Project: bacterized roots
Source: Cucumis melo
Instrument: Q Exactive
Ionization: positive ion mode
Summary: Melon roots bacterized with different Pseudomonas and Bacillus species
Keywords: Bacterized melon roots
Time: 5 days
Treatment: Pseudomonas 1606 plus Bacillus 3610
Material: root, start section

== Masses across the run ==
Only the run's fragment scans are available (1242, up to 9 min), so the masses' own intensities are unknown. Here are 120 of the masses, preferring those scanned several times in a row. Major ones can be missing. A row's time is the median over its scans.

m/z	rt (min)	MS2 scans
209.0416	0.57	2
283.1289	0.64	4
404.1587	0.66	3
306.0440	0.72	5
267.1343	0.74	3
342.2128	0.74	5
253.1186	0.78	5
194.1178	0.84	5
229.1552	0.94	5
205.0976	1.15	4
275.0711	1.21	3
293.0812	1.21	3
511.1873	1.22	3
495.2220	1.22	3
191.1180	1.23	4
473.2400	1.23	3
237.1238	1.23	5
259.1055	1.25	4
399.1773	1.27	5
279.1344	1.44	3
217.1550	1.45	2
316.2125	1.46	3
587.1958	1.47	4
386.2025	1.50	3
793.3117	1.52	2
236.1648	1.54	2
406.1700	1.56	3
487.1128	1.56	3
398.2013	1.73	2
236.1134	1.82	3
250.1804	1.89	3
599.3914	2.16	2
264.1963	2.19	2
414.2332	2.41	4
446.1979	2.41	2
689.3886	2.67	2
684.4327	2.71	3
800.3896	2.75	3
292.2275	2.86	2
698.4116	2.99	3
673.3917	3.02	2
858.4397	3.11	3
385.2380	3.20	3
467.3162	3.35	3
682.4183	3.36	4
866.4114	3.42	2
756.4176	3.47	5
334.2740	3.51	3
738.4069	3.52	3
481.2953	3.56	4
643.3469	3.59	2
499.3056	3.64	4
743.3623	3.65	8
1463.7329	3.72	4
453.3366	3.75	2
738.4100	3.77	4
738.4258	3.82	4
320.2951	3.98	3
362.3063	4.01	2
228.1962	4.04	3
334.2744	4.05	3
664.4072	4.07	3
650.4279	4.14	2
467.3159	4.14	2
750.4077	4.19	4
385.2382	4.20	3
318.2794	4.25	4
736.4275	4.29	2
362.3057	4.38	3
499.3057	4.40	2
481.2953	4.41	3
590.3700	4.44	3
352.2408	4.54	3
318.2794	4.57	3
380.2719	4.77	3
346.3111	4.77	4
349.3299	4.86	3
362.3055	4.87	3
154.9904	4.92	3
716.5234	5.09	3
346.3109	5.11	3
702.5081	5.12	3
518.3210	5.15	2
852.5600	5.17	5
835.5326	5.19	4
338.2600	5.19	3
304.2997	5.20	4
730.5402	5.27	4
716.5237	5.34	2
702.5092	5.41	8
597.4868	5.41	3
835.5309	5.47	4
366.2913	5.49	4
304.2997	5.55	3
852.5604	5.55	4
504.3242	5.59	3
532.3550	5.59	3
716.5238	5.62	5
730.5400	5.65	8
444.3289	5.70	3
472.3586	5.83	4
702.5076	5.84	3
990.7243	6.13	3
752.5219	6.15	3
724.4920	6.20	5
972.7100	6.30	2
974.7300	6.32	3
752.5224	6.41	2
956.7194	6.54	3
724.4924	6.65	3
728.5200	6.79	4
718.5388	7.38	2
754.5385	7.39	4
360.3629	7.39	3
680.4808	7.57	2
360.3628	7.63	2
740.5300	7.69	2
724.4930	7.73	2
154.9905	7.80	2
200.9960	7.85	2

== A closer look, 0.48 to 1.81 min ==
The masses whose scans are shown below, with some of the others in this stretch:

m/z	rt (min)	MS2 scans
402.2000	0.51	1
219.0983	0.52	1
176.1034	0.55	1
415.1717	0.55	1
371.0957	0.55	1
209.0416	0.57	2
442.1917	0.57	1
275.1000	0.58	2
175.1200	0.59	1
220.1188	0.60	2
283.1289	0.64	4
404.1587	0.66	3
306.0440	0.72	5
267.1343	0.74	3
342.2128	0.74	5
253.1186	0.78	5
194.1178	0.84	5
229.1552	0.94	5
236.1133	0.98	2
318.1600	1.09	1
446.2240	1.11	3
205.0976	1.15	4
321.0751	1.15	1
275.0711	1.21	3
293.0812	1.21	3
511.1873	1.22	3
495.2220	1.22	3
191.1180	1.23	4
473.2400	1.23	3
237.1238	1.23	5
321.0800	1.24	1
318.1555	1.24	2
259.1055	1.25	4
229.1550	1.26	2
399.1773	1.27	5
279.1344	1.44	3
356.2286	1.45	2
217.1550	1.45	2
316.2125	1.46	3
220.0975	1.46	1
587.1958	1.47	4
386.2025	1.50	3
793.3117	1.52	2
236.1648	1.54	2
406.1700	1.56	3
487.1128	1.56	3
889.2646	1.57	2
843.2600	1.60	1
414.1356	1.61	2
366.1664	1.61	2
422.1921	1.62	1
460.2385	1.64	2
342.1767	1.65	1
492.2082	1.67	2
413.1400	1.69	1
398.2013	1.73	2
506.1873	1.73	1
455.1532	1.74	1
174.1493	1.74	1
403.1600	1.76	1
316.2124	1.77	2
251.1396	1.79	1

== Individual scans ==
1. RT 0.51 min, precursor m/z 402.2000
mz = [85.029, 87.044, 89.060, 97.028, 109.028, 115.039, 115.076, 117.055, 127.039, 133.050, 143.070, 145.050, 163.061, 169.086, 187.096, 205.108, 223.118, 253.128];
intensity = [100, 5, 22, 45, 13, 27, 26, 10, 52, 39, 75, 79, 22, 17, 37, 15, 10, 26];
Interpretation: C15H32NO11+; most likely C15H28O11 as [M+NH4]+. No structure assigned. (p = 0.99).
Assigned peaks: 253.128: C10H21O7+; 223.118: C9H19O6+; 205.108: C9H17O5+; 187.096: C9H15O4+; 169.086: C9H13O3+; 163.061: C6H11O5+; 145.050: C6H9O4+; 143.070: C7H11O3+; 133.050: C5H9O4+; 127.039: C6H7O3+; 117.055: C5H9O3+; 115.076: C6H11O2+; 115.039: C5H7O3+; 109.028: C6H5O2+; 97.028: C5H5O2+; 89.060: C4H9O2+; 87.044: C4H7O2+; 85.029: C4H5O2+

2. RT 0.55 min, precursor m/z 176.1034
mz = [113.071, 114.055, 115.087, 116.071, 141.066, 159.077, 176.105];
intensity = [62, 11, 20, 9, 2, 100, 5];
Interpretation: Citrulline, C6H13N3O3, [M+H]+, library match (level 2). SMILES N=C(O)NCCCC(N)C(=O)O. Class: Organic acids and derivatives > Carboxylic acids and derivatives.
Assigned peaks: 159.077: C6H11N2O3+; 141.066: C6H9N2O2+; 116.071: C5H10NO2+ from *CCCC(N)C(=O)O; 115.087: C5H11N2O+; 114.055: C5H8NO2+; 113.071: C5H9N2O+

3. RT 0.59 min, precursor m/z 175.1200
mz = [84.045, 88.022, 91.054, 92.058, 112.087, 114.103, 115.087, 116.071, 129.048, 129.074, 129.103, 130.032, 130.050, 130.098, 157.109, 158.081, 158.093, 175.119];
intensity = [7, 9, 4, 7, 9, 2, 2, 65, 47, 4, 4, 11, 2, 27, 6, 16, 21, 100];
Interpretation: [M+H]+ of C6H14N4O2, probably Arginine, NC(N)=NCCCC(N)C(=O)O. (p = 0.71). Class: Carboxylic acids and derivatives.
Ranked candidates for C6H14N4O2 [M+H]+: Arginine, NC(N)=NCCCC(N)C(=O)O, p=0.71; not listed, p=0.29
Assigned peaks: 175.119: C6H15N4O2+ precursor; 158.093: C6H12N3O2+; 157.109: C6H13N4O+; 130.098: C5H12N3O+; 116.071: C5H10NO2+ from *CCCC(N)C(=O)O; 112.087: C5H10N3+; 84.045: C4H6NO+

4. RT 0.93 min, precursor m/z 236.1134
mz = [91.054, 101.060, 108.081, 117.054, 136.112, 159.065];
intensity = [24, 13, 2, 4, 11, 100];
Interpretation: [M+NH4]+ of C9H14O6, probably triacetin, CC(=O)OCC(COC(C)=O)OC(C)=O. (p = 0.87).
Ranked candidates for C9H14O6 [M+NH4]+: triacetin, CC(=O)OCC(COC(C)=O)OC(C)=O, p=0.87; 1,1-diacetyloxypropan-2-yl acetate, CC(=O)OC(C)C(OC(C)=O)OC(C)=O, p=0.04; not listed, p=0.09
Assigned peaks: 159.065: C7H11O4+; 117.054: C5H9O3+; 101.060: C5H9O2+; 91.054: C7H7+

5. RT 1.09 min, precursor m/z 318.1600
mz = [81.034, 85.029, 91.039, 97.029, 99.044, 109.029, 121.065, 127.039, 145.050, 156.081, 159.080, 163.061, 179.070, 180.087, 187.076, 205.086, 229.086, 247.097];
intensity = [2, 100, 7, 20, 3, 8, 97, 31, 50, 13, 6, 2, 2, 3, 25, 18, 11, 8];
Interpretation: By mass alone: 156.081 C11H10N+, 127.039 C6H7O3+, 121.065 C8H9O+, 109.029 C6H5O2+, 97.029 C5H5O2+, 91.039 C3H7O3+, 85.029 C4H5O2+.

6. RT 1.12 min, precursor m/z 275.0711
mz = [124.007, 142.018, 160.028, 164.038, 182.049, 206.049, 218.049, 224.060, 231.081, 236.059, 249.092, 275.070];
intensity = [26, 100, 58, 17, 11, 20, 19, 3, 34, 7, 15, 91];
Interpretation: Probably not a sample metabolite as such: calcium adduct ion, CaC12H15N2O3+. (p = 0.83)

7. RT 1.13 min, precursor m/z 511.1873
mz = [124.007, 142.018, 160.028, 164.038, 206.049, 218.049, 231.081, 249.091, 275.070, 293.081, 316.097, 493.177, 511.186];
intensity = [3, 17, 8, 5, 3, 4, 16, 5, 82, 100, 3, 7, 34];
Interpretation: Tentative formulas, best first: C25H32N2NaO6S+, score 0.24.

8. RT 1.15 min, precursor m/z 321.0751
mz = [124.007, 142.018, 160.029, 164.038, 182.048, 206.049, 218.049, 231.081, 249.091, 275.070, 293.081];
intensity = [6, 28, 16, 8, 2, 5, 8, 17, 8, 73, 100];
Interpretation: Tentative composition C19H13O5+. (p = 0.64).
Assigned peaks: 293.081: C18H13O4+; 275.070: C18H11O3+; 249.091: C17H13O2+; 231.081: C17H11O+

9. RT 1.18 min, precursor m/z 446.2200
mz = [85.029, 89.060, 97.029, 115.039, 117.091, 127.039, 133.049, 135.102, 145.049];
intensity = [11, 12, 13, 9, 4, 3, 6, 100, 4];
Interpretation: By mass alone: 135.102 C6H15O3+, 115.039 C5H7O3+, 97.029 C5H5O2+, 89.060 C4H9O2+, 85.029 C4H5O2+. Tentative formulas, best first: C21H36NO7S+, score 0.09.

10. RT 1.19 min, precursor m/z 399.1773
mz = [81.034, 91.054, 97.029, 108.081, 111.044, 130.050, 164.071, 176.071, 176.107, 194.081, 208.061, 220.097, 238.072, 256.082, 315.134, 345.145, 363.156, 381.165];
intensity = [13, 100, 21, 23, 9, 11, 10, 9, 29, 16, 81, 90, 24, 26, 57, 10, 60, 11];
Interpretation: Likely metal adduct ion. (p = 0.61)

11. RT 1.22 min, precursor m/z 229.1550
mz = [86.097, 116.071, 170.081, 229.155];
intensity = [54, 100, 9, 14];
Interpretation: Tentatively H-Ile-Pro-OH, CCC(C)C(N)C(=O)N1CCCC1C(=O)O or a related isomer (C11H20N2O3, [M+H]+). (p = 0.51). Class: Carboxylic acids and derivatives.
Ranked candidates for C11H20N2O3 [M+H]+: H-Ile-Pro-OH, CCC(C)C(N)C(=O)N1CCCC1C(=O)O, p=0.18; Leucylproline, CC(C)CC(N)C(=O)N1CCCC1C(=O)O, p=0.14; not listed, p=0.68
Assigned peaks: 229.155: C11H21N2O3+ precursor; 170.081: C8H12NO3+; 116.071: C5H10NO2+; 86.097: C5H12N+

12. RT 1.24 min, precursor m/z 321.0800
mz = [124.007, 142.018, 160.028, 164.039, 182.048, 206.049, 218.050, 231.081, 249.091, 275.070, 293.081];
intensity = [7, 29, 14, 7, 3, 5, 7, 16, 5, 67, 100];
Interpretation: Probably not a sample metabolite as such: calcium adduct ion, CaC18H17O3+. (p = 0.65)

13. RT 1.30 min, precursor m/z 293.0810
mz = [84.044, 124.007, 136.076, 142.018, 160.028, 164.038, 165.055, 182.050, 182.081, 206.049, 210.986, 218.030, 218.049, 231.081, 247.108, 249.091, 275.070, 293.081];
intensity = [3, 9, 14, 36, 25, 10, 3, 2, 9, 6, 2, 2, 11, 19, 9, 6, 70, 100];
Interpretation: Probably not a sample metabolite as such: calcium adduct ion, CaC12H17N2O4+. (p = 0.71)

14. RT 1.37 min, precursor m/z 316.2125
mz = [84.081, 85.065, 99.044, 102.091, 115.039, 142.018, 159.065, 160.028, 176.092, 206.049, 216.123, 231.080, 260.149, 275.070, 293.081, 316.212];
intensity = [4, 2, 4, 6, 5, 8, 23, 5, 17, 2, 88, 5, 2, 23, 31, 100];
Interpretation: Tentatively COC(=O)CCC(=O)OCCN1C(C)(C)CC(O)CC1(C)C (C16H29NO5, [M+H]+). (p = 0.62).
Ranked candidates for C16H29NO5 [M+H]+: COC(=O)CCC(=O)OCCN1C(C)(C)CC(O)CC1(C)C, p=0.62; C=C(CC(=O)OC)OOCCN1C(C)(C)CC(O)CC1(C)C, p=0.06; COC(=O)CCC(=O)OCCN1C(C)(C)CCC(O)C1(C)C, p=0.03; not listed, p=0.29
Assigned peaks: 316.212: C16H30NO5+ precursor; 216.123: C10H18NO4+; 176.092: C7H14NO4+; 159.065: C7H11O4+; 115.039: C5H7O3+; 102.091: C5H12NO+; 99.044: C5H7O2+; 84.081: C5H10N+

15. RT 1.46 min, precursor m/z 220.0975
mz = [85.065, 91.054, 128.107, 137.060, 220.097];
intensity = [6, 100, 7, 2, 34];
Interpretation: Tentative composition C12H14NO3+. (p = 0.82).
Assigned peaks: 220.097: C12H14NO3+ precursor; 91.054: C7H7+; 85.065: C5H9O+

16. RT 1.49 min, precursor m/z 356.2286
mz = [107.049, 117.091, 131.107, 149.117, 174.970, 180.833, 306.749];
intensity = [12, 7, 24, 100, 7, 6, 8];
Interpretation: Tentative formulas, best first: C15H34NO8+, score 0.76. Top candidate: [M+NH4]+ of C15H30O8. If C15H34NO8+: assigned product ions: 149.117 C7H17O3+, 131.107 C7H15O2+, 117.091 C6H13O2+, 107.049 C7H7O+.

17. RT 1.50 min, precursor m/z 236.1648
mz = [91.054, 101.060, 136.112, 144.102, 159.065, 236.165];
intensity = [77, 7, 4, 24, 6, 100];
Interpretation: C14H22NO2+; most likely C14H22NO2 as [M]+. No structure assigned. (p = 0.72).
Ranked candidates for C14H22NO2 [M]+: C[N+](C)(CCCCC(=O)O)Cc1ccccc1 (in silico), p=0.17; not listed, p=0.83
Assigned peaks: 236.165: C14H22NO2+ precursor; 144.102: C7H14NO2+; 136.112: C9H14N+; 101.060: C5H9O2+; 91.054: C7H7+

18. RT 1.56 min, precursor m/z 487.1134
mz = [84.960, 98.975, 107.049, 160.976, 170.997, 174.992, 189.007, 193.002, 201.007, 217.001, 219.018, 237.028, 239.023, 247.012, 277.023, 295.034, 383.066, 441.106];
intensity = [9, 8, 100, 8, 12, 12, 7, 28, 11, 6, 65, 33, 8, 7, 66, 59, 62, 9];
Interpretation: By mass alone: 107.049 C7H7O+. Tentative formulas, best first: C18H23N4O10S+, score 0.41.

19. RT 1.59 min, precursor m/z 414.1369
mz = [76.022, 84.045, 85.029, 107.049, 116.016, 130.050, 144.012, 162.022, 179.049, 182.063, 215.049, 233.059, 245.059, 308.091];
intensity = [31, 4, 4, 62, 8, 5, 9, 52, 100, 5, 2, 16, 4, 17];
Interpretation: Tentative formulas, best first: C22H24NO5S+, score 0.70. Top candidate: [M+H]+ of C22H23NO5S. If C22H24NO5S+: fragments: 308.091 C18H14NO4+, 233.059 C16H9O2+, 182.063 C9H12NOS+, 179.049 C13H7O+, 162.022 C5H8NO3S+, 144.012 C5H6NO2S+, 130.050 C5H8NO3+, 116.016 C4H6NOS+, 107.049 C7H7O+, 76.022 C2H6NS+.

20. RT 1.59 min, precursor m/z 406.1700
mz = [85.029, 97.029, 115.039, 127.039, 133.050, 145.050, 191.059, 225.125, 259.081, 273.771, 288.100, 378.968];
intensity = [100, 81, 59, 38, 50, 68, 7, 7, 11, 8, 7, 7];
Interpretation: By mass alone: 145.050 C6H9O4+, 133.050 C5H9O4+, 127.039 C6H7O3+, 115.039 C5H7O3+, 97.029 C5H5O2+, 85.029 C4H5O2+. Tentative formulas, best first: C17H28NO10+, score 0.38. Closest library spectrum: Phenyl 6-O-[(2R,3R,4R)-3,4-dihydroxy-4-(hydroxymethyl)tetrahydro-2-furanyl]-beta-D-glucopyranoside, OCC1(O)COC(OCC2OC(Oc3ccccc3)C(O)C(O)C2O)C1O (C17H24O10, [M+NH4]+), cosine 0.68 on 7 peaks; too weak to name it.

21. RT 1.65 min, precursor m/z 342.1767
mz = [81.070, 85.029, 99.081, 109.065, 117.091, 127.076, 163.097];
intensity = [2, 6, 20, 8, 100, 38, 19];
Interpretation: C13H28NO9+; most likely C13H24O9 as [M+NH4]+. No structure assigned. (p = 0.99). Class: Fatty Acyls.
Assigned peaks: 163.097: C7H15O4+; 127.076: C7H11O2+; 117.091: C6H13O2+; 109.065: C7H9O+; 99.081: C6H11O+; 85.029: C4H5O2+

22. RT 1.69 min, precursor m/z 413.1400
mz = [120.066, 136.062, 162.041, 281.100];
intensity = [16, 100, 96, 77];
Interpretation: [M+H]+ of C15H20N6O8, probably N6-Threonylcarbamoyladenosine, CC(O)C(NC(=O)Nc1ncnc2c1ncn2C1OC(CO)C(O)C1O)C(=O)O. (p = 0.76). Class: Purine nucleosides.
Ranked candidates for C15H20N6O8 [M+H]+: N6-Threonylcarbamoyladenosine, CC(O)C(NC(=O)Nc1ncnc2c1ncn2C1OC(CO)C(O)C1O)C(=O)O, p=0.76; not listed, p=0.24
Assigned peaks: 281.100: C10H13N6O4+ from *n1cnc2c(NC(=O)NC(C(=O)O)C(C)O)ncnc21; 162.041: C6H4N5O+; 136.062: C5H6N5+ protonated adenine; 120.066: C4H10NO3+ from *NC(C(=O)O)C(C)O

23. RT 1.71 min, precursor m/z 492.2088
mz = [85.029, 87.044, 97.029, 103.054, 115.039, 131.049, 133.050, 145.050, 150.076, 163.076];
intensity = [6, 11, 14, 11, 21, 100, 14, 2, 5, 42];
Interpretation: C21H34NO12+; most likely C21H30O12 as [M+NH4]+. No structure assigned. (p = 1.00).
Ranked candidates for C21H30O12 [M+NH4]+: COc1cc(C=CCO)ccc1OC1OC(CO)C(O)C(OC2OCC(O)(CO)C2O)C1O, p=0.06; COc1cc(C=CCOC2OC(COC3OCC(O)(CO)C3O)C(O)C(O)C2O)ccc1O, p=0.04; COc1cc(C=CCO)ccc1OC1OC(COC2OCC(O)(CO)C2O)C(O)C(O)C1O, p=0.04; not listed, p=0.86
Assigned peaks: 163.076: C10H11O2+; 150.076: C5H12NO4+; 133.050: C5H9O4+; 131.049: C9H7O+; 115.039: C5H7O3+; 103.054: C8H7+; 97.029: C5H5O2+; 87.044: C4H7O2+; 85.029: C4H5O2+

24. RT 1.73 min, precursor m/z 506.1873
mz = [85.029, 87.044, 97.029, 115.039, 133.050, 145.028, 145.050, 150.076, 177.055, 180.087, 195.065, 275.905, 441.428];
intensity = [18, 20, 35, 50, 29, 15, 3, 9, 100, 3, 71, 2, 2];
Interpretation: [M+NH4]+ of C21H28O13; probably COc1cc(C=CC(=O)O)ccc1OC1OC(CO)C(O)C(O)C1OC1OCC(O)(CO)C1O or a near isomer. (p = 0.89).
Ranked candidates for C21H28O13 [M+NH4]+: COc1cc(C=CC(=O)O)ccc1OC1OC(CO)C(O)C(O)C1OC1OCC(O)(CO)C1O, p=0.24; not listed, p=0.76
Assigned peaks: 195.065: C10H11O4+; 177.055: C10H9O3+; 150.076: C5H12NO4+; 145.028: C9H5O2+; 133.050: C5H9O4+; 115.039: C5H7O3+; 97.029: C5H5O2+; 87.044: C4H7O2+; 85.029: C4H5O2+

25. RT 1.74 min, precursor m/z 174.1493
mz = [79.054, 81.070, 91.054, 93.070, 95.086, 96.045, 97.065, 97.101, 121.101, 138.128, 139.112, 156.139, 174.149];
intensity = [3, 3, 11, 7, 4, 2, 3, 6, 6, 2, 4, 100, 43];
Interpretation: Tentatively 9-aminononanoic acid, NCCCCCCCCC(=O)O (C9H19NO2, [M+H]+). (p = 0.65).
Ranked candidates for C9H19NO2 [M+H]+: 9-aminononanoic acid, NCCCCCCCCC(=O)O, p=0.65; not listed, p=0.35
Assigned peaks: 174.149: C9H20NO2+ precursor; 156.139: C9H18NO+; 139.112: C9H15O+; 97.101: C7H13+; 93.070: C7H9+; 91.054: C7H7+

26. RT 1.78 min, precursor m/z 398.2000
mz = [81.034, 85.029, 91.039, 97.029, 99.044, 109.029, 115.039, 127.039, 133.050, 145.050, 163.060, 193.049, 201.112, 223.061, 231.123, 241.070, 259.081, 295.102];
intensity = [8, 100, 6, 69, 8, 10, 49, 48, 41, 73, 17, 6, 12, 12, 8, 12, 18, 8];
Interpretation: Tentative formulas, best first: C20H32NO5S+, score 0.72. If C20H32NO5S+: fragment formulas: 231.123 C11H19O5+, 223.061 C11H11O5+, 201.112 C10H17O4+, 193.049 C10H9O4+, 163.060 C6H11O5+, 145.050 C6H9O4+, 133.050 C5H9O4+, 127.039 C6H7O3+, 115.039 C5H7O3+, 109.029 C6H5O2+, 99.044 C5H7O2+, 97.029 C5H5O2+, 91.039 C3H7O3+, 85.029 C4H5O2+, 81.034 C5H5O+.

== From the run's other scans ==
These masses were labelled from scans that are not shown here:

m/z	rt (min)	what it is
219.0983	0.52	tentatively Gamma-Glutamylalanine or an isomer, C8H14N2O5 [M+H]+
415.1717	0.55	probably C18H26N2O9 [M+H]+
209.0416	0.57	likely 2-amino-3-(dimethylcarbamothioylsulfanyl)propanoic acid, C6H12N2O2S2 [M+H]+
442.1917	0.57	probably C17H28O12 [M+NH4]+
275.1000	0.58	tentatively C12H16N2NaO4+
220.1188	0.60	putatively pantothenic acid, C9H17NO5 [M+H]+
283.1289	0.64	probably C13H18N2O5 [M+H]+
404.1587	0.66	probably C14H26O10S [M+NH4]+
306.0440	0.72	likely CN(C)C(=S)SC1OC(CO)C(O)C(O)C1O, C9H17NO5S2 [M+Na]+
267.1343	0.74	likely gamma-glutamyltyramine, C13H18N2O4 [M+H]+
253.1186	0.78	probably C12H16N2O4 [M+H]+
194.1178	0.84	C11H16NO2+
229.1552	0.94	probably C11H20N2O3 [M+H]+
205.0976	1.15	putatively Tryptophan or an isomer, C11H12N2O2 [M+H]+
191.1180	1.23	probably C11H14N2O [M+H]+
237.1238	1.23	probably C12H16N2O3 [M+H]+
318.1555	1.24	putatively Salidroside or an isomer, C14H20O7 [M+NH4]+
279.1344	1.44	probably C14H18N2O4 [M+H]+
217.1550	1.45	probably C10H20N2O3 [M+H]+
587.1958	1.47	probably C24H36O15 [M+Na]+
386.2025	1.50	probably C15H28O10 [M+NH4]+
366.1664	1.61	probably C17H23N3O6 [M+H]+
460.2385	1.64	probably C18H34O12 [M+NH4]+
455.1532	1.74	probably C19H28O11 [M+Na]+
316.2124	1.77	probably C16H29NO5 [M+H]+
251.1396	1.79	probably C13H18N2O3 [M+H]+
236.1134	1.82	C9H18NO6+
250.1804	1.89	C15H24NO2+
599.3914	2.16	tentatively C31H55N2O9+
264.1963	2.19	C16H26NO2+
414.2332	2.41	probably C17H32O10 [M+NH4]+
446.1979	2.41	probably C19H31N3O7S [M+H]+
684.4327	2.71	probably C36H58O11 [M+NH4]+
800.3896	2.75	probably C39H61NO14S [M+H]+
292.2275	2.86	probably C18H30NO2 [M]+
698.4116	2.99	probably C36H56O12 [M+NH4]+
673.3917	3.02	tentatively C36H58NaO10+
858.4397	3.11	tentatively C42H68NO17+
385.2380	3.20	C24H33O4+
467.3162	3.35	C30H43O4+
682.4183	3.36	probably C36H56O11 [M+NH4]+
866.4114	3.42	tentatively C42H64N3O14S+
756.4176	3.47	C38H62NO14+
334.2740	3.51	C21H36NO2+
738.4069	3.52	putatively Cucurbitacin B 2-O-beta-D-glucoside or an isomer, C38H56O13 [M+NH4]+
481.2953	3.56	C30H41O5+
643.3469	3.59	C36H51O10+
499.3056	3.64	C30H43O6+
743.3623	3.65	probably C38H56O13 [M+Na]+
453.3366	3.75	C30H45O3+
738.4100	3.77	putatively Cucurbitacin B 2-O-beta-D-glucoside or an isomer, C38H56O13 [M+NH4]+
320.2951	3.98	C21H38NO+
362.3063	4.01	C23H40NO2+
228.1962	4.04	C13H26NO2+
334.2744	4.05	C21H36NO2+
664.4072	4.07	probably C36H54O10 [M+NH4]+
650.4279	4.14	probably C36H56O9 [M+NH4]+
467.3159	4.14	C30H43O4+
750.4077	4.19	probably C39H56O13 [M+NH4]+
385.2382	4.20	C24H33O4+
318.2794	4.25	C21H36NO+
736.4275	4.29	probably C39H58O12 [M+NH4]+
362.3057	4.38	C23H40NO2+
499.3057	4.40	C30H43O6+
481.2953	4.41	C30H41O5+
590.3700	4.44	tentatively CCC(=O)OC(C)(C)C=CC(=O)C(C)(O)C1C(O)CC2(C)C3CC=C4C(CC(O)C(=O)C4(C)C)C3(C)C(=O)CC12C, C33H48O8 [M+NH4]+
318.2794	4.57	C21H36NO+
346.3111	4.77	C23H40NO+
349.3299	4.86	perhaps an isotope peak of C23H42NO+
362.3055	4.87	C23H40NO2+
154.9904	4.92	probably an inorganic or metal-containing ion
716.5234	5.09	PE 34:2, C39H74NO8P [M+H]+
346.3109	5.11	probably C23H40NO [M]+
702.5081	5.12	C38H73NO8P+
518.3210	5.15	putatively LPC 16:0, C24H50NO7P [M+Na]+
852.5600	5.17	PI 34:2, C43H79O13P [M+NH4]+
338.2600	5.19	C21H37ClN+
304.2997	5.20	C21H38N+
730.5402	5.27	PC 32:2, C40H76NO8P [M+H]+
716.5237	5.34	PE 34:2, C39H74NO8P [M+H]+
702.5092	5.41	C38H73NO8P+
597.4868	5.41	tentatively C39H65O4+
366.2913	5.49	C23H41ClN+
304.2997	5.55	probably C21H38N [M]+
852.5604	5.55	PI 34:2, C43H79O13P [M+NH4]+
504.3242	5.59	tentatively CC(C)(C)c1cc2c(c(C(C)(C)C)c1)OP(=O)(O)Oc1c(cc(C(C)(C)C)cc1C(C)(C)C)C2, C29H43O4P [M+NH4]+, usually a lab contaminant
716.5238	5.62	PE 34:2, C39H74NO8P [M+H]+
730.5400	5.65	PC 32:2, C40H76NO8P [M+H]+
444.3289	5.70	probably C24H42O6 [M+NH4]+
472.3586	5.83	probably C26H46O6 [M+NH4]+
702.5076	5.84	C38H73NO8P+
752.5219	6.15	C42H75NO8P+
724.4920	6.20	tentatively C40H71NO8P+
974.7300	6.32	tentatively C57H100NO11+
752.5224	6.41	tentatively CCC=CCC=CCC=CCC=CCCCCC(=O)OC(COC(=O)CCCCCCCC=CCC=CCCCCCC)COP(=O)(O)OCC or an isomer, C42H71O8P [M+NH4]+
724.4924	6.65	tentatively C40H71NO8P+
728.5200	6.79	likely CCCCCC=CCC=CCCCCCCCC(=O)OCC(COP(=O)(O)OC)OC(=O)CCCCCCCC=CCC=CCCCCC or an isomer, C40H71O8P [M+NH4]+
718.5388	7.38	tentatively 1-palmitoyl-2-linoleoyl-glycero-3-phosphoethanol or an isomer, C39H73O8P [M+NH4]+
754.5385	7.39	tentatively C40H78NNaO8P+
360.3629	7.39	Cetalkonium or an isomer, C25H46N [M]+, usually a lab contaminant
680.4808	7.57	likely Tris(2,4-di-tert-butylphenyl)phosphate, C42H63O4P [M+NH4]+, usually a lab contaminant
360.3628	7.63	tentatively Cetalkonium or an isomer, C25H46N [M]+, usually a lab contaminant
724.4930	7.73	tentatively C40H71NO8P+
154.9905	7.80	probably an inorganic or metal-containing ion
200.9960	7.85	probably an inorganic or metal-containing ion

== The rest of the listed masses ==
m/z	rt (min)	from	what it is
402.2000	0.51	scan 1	probably C15H28O11 [M+NH4]+
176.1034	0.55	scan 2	putatively Citrulline, C6H13N3O3 [M+H]+
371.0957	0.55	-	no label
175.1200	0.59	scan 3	likely Arginine, C6H14N4O2 [M+H]+
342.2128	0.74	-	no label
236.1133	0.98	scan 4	likely triacetin, C9H14O6 [M+NH4]+
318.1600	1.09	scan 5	no label
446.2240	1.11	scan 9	no label
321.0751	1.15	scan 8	tentatively C19H13O5+
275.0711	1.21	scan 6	probably a calcium adduct ion
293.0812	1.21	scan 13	probably a calcium adduct ion
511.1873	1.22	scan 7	no label
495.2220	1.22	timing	probably [2M+Na]+ of the molecule that gives 237.1238 (C12H16N2O3)
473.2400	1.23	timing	probably [2M+H]+ of the molecule that gives 237.1238 (C12H16N2O3)
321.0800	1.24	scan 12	probably a calcium adduct ion
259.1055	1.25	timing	probably [M+Na]+ of the molecule that gives 237.1238 (C12H16N2O3)
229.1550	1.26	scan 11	tentatively H-Ile-Pro-OH or an isomer, C11H20N2O3 [M+H]+
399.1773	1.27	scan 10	probably a metal adduct ion
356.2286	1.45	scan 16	no label
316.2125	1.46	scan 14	tentatively COC(=O)CCC(=O)OCCN1C(C)(C)CC(O)CC1(C)C, C16H29NO5 [M+H]+, usually a lab contaminant
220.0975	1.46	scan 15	tentatively C12H14NO3+
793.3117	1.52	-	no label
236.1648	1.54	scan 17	probably C14H22NO2 [M]+
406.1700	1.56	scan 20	no label
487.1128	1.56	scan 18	no label
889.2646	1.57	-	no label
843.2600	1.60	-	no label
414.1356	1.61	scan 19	no label
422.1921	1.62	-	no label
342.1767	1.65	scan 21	probably C13H24O9 [M+NH4]+
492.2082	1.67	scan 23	probably C21H30O12 [M+NH4]+
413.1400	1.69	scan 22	likely N6-Threonylcarbamoyladenosine, C15H20N6O8 [M+H]+
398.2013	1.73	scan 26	no label
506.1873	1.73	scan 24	likely COc1cc(C=CC(=O)O)ccc1OC1OC(CO)C(O)C(O)C1OC1OCC(O)(CO)C1O or an isomer, C21H28O13 [M+NH4]+
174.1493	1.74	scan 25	tentatively 9-aminononanoic acid, C9H19NO2 [M+H]+
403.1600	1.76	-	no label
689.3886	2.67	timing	probably [M+Na]+ of the molecule that gives 684.4327 (C36H58O11)
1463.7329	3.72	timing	probably [2M+Na]+ of the molecule that gives 743.3623 (C38H56O13)
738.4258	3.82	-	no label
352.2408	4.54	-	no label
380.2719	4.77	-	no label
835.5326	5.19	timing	probably [M+H]+ of the molecule that gives 852.5600 (PI 34:2)
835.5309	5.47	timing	probably [M+H]+ of the molecule that gives 852.5604 (PI 34:2)
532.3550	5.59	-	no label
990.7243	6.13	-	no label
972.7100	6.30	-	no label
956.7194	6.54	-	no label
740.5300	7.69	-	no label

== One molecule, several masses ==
- At 1.23 min, 4 masses probably come from one molecule, C12H16N2O3: 237.1238 [M+H]+, 259.1055 [M+Na]+, 473.2400 [2M+H]+ and 495.2220 [2M+Na]+.
- At 2.71 min, 2 masses probably come from one molecule, C36H58O11: 684.4327 [M+NH4]+ and 689.3886 [M+Na]+.
- At 3.65 min, 2 masses probably come from one molecule, C38H56O13: 743.3623 [M+Na]+ and 1463.7329 [2M+Na]+.
- At 5.17 min, 2 masses probably come from one molecule, PI 34:2 (C43H79O13P): 852.5600 [M+NH4]+ and 835.5326 [M+H]+.
- At 5.55 min, 2 masses probably come from one molecule, PI 34:2 (C43H79O13P): 852.5604 [M+NH4]+ and 835.5309 [M+H]+.